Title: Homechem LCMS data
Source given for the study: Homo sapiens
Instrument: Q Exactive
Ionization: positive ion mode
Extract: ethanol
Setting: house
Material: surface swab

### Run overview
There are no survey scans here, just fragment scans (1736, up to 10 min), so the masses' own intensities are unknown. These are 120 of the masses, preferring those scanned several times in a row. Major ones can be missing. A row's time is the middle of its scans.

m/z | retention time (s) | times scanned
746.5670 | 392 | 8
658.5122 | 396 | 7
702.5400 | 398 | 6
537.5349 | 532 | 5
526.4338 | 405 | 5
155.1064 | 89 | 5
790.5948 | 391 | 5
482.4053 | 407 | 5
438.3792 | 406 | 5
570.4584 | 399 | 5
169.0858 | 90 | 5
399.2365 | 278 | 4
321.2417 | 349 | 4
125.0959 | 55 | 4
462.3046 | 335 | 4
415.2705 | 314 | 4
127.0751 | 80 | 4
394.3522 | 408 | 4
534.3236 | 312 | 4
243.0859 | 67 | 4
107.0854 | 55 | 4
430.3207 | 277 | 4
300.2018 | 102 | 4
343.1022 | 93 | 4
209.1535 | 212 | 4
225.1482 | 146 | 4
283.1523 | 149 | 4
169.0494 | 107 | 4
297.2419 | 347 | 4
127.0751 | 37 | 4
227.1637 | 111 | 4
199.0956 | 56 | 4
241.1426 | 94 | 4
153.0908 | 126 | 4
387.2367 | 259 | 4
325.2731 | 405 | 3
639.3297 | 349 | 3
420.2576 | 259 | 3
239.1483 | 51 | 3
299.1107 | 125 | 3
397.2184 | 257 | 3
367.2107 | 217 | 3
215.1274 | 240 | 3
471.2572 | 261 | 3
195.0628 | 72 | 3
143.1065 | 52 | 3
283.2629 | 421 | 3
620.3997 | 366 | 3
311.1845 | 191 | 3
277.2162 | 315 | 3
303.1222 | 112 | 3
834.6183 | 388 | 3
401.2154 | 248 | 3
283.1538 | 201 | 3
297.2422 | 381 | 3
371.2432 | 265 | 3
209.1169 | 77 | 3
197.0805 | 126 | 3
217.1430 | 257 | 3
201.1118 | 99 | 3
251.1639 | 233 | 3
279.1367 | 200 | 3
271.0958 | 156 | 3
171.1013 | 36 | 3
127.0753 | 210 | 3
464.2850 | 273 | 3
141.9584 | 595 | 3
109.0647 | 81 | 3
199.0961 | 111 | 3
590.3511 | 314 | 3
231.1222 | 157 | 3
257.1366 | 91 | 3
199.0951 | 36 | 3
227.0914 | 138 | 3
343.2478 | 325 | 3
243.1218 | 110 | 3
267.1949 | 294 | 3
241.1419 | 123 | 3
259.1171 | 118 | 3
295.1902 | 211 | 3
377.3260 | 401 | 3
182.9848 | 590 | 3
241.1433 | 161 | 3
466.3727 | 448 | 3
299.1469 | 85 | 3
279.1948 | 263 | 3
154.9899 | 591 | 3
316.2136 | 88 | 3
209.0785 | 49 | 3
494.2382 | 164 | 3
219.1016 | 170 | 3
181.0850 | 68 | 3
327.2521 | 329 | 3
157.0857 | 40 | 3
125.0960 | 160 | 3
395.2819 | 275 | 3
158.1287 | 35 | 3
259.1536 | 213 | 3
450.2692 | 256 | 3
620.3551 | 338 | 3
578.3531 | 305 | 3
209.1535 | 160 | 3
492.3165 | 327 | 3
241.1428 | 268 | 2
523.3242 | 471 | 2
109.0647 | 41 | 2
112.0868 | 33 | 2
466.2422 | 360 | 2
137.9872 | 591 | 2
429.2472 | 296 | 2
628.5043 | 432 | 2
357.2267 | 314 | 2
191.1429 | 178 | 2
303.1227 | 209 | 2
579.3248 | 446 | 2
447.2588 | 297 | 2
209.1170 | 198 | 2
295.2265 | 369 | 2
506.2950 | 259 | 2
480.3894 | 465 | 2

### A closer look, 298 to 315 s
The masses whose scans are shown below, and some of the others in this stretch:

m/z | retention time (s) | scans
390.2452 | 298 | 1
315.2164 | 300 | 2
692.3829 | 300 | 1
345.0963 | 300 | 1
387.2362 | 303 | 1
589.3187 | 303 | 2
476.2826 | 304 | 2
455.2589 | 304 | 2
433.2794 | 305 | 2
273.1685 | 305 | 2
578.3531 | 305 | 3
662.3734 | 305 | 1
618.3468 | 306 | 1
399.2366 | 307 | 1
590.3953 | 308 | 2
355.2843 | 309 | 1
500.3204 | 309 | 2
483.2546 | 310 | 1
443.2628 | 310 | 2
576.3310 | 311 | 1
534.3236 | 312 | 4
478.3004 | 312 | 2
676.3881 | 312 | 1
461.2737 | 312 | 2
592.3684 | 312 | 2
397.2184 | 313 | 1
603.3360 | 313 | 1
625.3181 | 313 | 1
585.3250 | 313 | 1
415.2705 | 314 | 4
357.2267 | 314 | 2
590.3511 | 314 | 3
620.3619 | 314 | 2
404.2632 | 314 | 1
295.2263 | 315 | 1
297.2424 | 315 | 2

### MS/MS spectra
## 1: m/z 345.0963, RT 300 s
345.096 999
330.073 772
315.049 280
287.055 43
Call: Tentatively Pachypodol, COc1cc(O)c2c(=O)c(OC)c(-c3ccc(O)c(OC)c3)oc2c1 (C18H16O7, [M+H]+).
Peak assignments:
- 287.055 C15H11O6+
- 315.049 C16H11O7+
- 330.073 C17H14O7+•
- 345.096 C18H17O7+ (precursor)
Candidates for C18H16O7 [M+H]+, with the chance of each:
- Pachypodol, COc1cc(O)c2c(=O)c(OC)c(-c3ccc(O)c(OC)c3)oc2c1: 0.51
- Ayanin, COc1cc(O)c2c(=O)c(OC)c(-c3ccc(OC)c(O)c3)oc2c1: 0.11
- none of these: 0.38

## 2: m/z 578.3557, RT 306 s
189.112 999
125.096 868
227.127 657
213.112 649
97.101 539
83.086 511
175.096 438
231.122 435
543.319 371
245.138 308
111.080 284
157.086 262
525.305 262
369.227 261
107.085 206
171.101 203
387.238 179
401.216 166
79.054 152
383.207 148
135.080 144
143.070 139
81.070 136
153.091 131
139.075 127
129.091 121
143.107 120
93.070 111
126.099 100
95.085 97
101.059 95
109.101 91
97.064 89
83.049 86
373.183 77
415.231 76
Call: Tentative composition C28H52NO11+.
Peak assignments:
- 79.054 C6H7+
- 81.070 C6H9+
- 83.049 C5H7O+
- 83.086 C6H11+
- 93.070 C7H9+
- 95.085 C7H11+
- 97.064 C6H9O+
- 97.101 C7H13+
- 101.059 C5H9O2+
- 107.085 C8H11+
- 109.101 C8H13+
- 111.080 C7H11O+
- 129.091 C7H13O2+
- 139.075 C8H11O2+
- 143.070 C7H11O3+
- 143.107 C8H15O2+
- 153.091 C9H13O2+
- 157.086 C8H13O3+
- 171.101 C9H15O3+
- 175.096 C8H15O4+
- 189.112 C9H17O4+
- 213.112 C11H17O4+
- 227.127 C12H19O4+
- 231.122 C11H19O5+
- 245.138 C12H21O5+
- 369.227 C20H33O6+
- 387.238 C20H35O7+
- 401.216 C20H33O8+
- 415.231 C21H35O8+
- 525.305 C28H45O9+

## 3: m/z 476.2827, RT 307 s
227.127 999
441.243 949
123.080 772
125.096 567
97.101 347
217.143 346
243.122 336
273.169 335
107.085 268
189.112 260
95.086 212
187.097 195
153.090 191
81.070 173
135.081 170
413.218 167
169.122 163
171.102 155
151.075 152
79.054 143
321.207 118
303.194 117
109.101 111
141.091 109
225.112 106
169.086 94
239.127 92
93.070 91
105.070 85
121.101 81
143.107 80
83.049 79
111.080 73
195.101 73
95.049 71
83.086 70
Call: Low-mass fragments fit 171.102 C9H15O3+, 169.122 C10H17O2+, 143.107 C8H15O2+, 141.091 C8H13O2+, 111.080 C7H11O+, 109.101 C8H13+, 107.085 C8H11+, 105.070 C8H9+, 97.101 C7H13+, 95.086 C7H11+, 95.049 C6H7O+, 93.070 C7H9+, 83.086 C6H11+, 83.049 C5H7O+, 81.070 C6H9+, 79.054 C6H7+.

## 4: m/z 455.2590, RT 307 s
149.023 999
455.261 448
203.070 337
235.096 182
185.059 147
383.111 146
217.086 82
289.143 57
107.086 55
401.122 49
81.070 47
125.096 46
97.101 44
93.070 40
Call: Tentative composition C22H40NaO8+. Another ion of the same compound would help confirm this.
Peak assignments:
- 81.070 C6H9+
- 93.070 C7H9+
- 97.101 C7H13+
- 107.086 C8H11+
- 149.023 C8H5O3+
- 185.059 C12H9O2+
- 203.070 C12H11O3+
- 217.086 C13H13O3+
- 235.096 C13H15O4+
- 455.261 C22H40NaO8+ (precursor)

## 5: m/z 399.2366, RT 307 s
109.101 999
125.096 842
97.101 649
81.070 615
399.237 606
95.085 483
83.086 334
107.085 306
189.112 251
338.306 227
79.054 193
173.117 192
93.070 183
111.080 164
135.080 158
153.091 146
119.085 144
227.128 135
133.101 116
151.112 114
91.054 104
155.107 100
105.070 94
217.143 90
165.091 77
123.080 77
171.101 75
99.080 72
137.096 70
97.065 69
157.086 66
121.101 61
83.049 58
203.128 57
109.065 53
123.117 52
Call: The ion is C21H35O7+. This scan alone may not settle the call.
Peak assignments:
- 79.054 C6H7+
- 81.070 C6H9+
- 83.049 C5H7O+
- 83.086 C6H11+
- 91.054 C7H7+
- 93.070 C7H9+
- 95.085 C7H11+
- 97.065 C6H9O+
- 97.101 C7H13+
- 99.080 C6H11O+
- 105.070 C8H9+
- 107.085 C8H11+
- 109.065 C7H9O+
- 109.101 C8H13+
- 111.080 C7H11O+
- 119.085 C9H11+
- 123.117 C9H15+
- 137.096 C9H13O+
- 151.112 C10H15O+
- 153.091 C9H13O2+
- 155.107 C9H15O2+
- 157.086 C8H13O3+
- 165.091 C10H13O2+
- 171.101 C9H15O3+
- 173.117 C9H17O3+
- 189.112 C9H17O4+
- 203.128 C10H19O4+
- 217.143 C11H21O4+
- 227.128 C12H19O4+
- 399.237 C21H35O7+ (precursor)

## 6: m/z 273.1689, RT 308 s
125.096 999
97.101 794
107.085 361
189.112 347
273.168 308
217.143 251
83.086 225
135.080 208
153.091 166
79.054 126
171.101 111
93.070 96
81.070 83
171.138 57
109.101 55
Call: C14H25O5+; most likely C14H24O5 as [M+H]+. No structure assigned.
Peak assignments:
- 79.054 C6H7+
- 81.070 C6H9+
- 83.086 C6H11+
- 93.070 C7H9+
- 97.101 C7H13+
- 107.085 C8H11+
- 109.101 C8H13+
- 153.091 C9H13O2+
- 171.101 C9H15O3+
- 171.138 C10H19O2+
- 189.112 C9H17O4+
- 217.143 C11H21O4+
- 273.168 C14H25O5+ (precursor)

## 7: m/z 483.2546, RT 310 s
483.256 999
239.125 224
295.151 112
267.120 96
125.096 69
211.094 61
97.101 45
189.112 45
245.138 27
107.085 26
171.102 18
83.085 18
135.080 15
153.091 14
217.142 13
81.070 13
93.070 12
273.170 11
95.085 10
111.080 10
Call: Tentative composition C23H40NaO9+.
Peak assignments:
- 81.070 C6H9+
- 83.085 C6H11+
- 93.070 C7H9+
- 95.085 C7H11+
- 97.101 C7H13+
- 107.085 C8H11+
- 111.080 C7H11O+
- 153.091 C9H13O2+
- 171.102 C9H15O3+
- 189.112 C9H17O4+
- 211.094 C9H16NaO4+
- 239.125 C11H20NaO4+
- 245.138 C12H21O5+
- 267.120 C12H20NaO5+
- 273.170 C14H25O5+
- 295.151 C14H24NaO5+
- 483.256 C23H40NaO9+ (precursor)

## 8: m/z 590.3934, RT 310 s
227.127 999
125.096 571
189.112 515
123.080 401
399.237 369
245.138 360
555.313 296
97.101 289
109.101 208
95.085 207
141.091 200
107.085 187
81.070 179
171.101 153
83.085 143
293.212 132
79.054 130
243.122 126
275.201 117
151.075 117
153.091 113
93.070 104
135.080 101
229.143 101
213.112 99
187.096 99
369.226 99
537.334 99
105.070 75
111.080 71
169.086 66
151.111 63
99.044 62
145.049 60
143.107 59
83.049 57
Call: Low-mass fragments fit 171.101 C9H15O3+, 169.086 C9H13O3+, 143.107 C8H15O2+, 141.091 C8H13O2+, 111.080 C7H11O+, 109.101 C8H13+, 107.085 C8H11+, 105.070 C8H9+, 99.044 C5H7O2+, 97.101 C7H13+, 95.085 C7H11+, 93.070 C7H9+, 83.085 C6H11+, 83.049 C5H7O+, 81.070 C6H9+, 79.054 C6H7+.

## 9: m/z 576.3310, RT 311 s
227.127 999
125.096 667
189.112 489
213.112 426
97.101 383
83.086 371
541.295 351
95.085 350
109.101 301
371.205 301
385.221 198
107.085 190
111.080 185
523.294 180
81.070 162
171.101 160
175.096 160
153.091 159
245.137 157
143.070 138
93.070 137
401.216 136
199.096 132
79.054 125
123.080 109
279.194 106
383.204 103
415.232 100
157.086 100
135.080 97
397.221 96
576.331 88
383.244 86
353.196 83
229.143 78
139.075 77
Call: Losses from the precursor: H2O + NH3 to 541.295. Low-mass fragments fit 171.101 C9H15O3+, 157.086 C8H13O3+, 143.070 C7H11O3+, 111.080 C7H11O+, 109.101 C8H13+, 107.085 C8H11+, 97.101 C7H13+, 95.085 C7H11+, 93.070 C7H9+, 83.086 C6H11+, 81.070 C6H9+, 79.054 C6H7+.

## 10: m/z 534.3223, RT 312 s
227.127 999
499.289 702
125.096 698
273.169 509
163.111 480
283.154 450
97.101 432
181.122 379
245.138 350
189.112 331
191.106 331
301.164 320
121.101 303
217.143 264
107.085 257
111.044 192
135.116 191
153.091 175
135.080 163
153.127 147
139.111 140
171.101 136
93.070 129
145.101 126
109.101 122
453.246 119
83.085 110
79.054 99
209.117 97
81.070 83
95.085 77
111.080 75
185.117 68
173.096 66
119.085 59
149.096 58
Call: Low-mass fragments fit 171.101 C9H15O3+, 163.111 C11H15O+, 153.127 C10H17O+, 149.096 C10H13O+, 145.101 C11H13+, 139.111 C9H15O+, 135.116 C10H15+, 119.085 C9H11+, 111.080 C7H11O+, 111.044 C6H7O2+, 109.101 C8H13+, 107.085 C8H11+, 97.101 C7H13+, 95.085 C7H11+, 93.070 C7H9+, 83.085 C6H11+, 81.070 C6H9+, 79.054 C6H7+.

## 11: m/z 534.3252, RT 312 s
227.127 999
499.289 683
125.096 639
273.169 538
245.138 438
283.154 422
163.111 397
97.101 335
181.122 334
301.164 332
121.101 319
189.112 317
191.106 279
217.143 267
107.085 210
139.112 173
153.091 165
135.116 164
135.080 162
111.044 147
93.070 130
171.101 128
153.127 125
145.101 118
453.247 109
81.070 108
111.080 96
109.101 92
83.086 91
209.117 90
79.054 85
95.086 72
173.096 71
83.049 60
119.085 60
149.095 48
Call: Ranked ion formulas (unconfirmed): C26H48NO10+, score 0.36. Losses from the precursor: H2O + NH3 to 499.289. Low-mass fragments fit 171.101 C9H15O3+, 163.111 C11H15O+, 153.127 C10H17O+, 145.101 C11H13+, 139.112 C9H15O+, 135.116 C10H15+, 119.085 C9H11+, 111.080 C7H11O+, 111.044 C6H7O2+, 109.101 C8H13+, 107.085 C8H11+, 97.101 C7H13+, 95.086 C7H11+, 93.070 C7H9+, 83.086 C6H11+, 83.049 C5H7O+, 81.070 C6H9+, 79.054 C6H7+.

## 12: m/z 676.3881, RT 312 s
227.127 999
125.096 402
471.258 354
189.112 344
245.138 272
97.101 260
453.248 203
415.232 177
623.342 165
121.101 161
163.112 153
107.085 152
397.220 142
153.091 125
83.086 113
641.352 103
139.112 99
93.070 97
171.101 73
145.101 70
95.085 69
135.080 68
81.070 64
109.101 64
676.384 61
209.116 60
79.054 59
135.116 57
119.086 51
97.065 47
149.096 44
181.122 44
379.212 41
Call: Ranked ion formulas (unconfirmed): C33H58NO13+, score 0.25. Losses from the precursor: H2O + NH3 to 641.352. Low-mass fragments fit 163.112 C11H15O+, 145.101 C11H13+, 139.112 C9H15O+, 135.116 C10H15+, 119.086 C9H11+, 109.101 C8H13+, 107.085 C8H11+, 97.101 C7H13+, 95.085 C7H11+, 93.070 C7H9+, 83.086 C6H11+, 81.070 C6H9+, 79.054 C6H7+.

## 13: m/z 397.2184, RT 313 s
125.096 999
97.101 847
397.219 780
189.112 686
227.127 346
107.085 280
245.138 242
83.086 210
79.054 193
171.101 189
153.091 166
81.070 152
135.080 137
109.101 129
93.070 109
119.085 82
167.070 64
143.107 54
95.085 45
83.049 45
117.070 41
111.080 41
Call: Ranked ion formulas (unconfirmed): C19H34NaO7+, score 0.27. Low-mass fragments fit 171.101 C9H15O3+, 143.107 C8H15O2+, 119.085 C9H11+, 109.101 C8H13+, 107.085 C8H11+, 97.101 C7H13+, 93.070 C7H9+, 83.086 C6H11+, 81.070 C6H9+, 79.054 C6H7+.

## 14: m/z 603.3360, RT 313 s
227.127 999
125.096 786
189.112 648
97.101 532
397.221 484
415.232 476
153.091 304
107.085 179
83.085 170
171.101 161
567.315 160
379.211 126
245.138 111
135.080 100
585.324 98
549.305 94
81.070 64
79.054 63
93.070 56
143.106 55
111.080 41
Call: Tentative composition C30H51O12+.
Peak assignments:
- 79.054 C6H7+
- 81.070 C6H9+
- 83.085 C6H11+
- 93.070 C7H9+
- 97.101 C7H13+
- 107.085 C8H11+
- 111.080 C7H11O+
- 143.106 C8H15O2+
- 153.091 C9H13O2+
- 171.101 C9H15O3+
- 189.112 C9H17O4+
- 227.127 C12H19O4+
- 245.138 C12H21O5+
- 379.211 C21H31O6+
- 397.221 C21H33O7+
- 415.232 C21H35O8+
- 549.305 C30H45O9+
- 567.315 C30H47O10+
- 585.324 C30H49O11+

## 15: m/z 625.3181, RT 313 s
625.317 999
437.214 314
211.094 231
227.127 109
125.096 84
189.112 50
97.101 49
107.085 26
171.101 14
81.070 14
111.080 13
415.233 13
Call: Tentative composition C30H50NaO12+.
Peak assignments:
- 81.070 C6H9+
- 97.101 C7H13+
- 107.085 C8H11+
- 111.080 C7H11O+
- 171.101 C9H15O3+
- 189.112 C9H17O4+
- 211.094 C9H16NaO4+
- 227.127 C12H19O4+
- 415.233 C21H35O8+
- 437.214 C21H34NaO8+
- 625.317 C30H50NaO12+ (precursor)

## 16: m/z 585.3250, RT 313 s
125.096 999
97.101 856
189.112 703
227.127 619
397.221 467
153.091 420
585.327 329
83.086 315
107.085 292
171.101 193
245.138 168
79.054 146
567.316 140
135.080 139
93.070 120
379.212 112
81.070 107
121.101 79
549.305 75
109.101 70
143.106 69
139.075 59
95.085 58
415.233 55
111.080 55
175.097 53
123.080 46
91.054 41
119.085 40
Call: Tentative composition C30H49O11+.
Peak assignments:
- 79.054 C6H7+
- 81.070 C6H9+
- 83.086 C6H11+
- 91.054 C7H7+
- 93.070 C7H9+
- 95.085 C7H11+
- 97.101 C7H13+
- 107.085 C8H11+
- 109.101 C8H13+
- 111.080 C7H11O+
- 119.085 C9H11+
- 139.075 C8H11O2+
- 143.106 C8H15O2+
- 153.091 C9H13O2+
- 171.101 C9H15O3+
- 175.097 C8H15O4+
- 189.112 C9H17O4+
- 227.127 C12H19O4+
- 245.138 C12H21O5+
- 379.212 C21H31O6+
- 397.221 C21H33O7+
- 415.233 C21H35O8+
- 549.305 C30H45O9+
- 567.316 C30H47O10+
- 585.327 C30H49O11+ (precursor)

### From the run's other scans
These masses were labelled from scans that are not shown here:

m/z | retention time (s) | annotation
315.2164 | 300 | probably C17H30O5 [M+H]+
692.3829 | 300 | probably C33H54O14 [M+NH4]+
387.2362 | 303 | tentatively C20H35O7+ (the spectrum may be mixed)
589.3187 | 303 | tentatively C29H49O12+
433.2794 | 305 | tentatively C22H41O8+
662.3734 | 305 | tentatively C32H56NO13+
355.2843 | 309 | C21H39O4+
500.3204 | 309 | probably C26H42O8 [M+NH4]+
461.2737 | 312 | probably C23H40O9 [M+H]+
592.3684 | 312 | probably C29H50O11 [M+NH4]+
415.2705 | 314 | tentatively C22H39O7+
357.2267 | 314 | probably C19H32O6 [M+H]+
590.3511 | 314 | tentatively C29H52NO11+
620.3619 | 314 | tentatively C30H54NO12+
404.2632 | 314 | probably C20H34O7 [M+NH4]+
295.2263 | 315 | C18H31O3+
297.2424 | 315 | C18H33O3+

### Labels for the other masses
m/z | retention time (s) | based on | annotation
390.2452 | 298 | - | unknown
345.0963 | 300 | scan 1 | tentatively Pachypodol, C18H16O7 [M+H]+
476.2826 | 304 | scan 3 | unknown
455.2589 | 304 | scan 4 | tentatively C22H40NaO8+
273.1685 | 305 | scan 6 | probably C14H24O5 [M+H]+
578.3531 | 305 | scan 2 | tentatively C28H52NO11+
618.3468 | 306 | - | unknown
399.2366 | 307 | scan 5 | probably C21H35O7+
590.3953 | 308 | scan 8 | unknown
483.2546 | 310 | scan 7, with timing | probably [M+Na]+ of the molecule that gives 461.2737 (C23H40O9)
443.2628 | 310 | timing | probably [M+H-H2O]+ of the molecule that gives 461.2737 (C23H40O9)
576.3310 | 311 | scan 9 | unknown
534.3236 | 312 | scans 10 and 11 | unknown
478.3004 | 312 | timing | probably [M+NH4]+ of the molecule that gives 461.2737 (C23H40O9)
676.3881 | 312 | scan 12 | unknown
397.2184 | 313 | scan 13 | unknown
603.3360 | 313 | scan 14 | tentatively C30H51O12+
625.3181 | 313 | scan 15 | tentatively C30H50NaO12+
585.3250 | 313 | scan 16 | tentatively C30H49O11+

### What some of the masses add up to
- At 312 s, 4 masses probably come from one molecule, C23H40O9: 461.2737 [M+H]+, 483.2546 [M+Na]+, 478.3004 [M+NH4]+ and 443.2628 [M+H-H2O]+.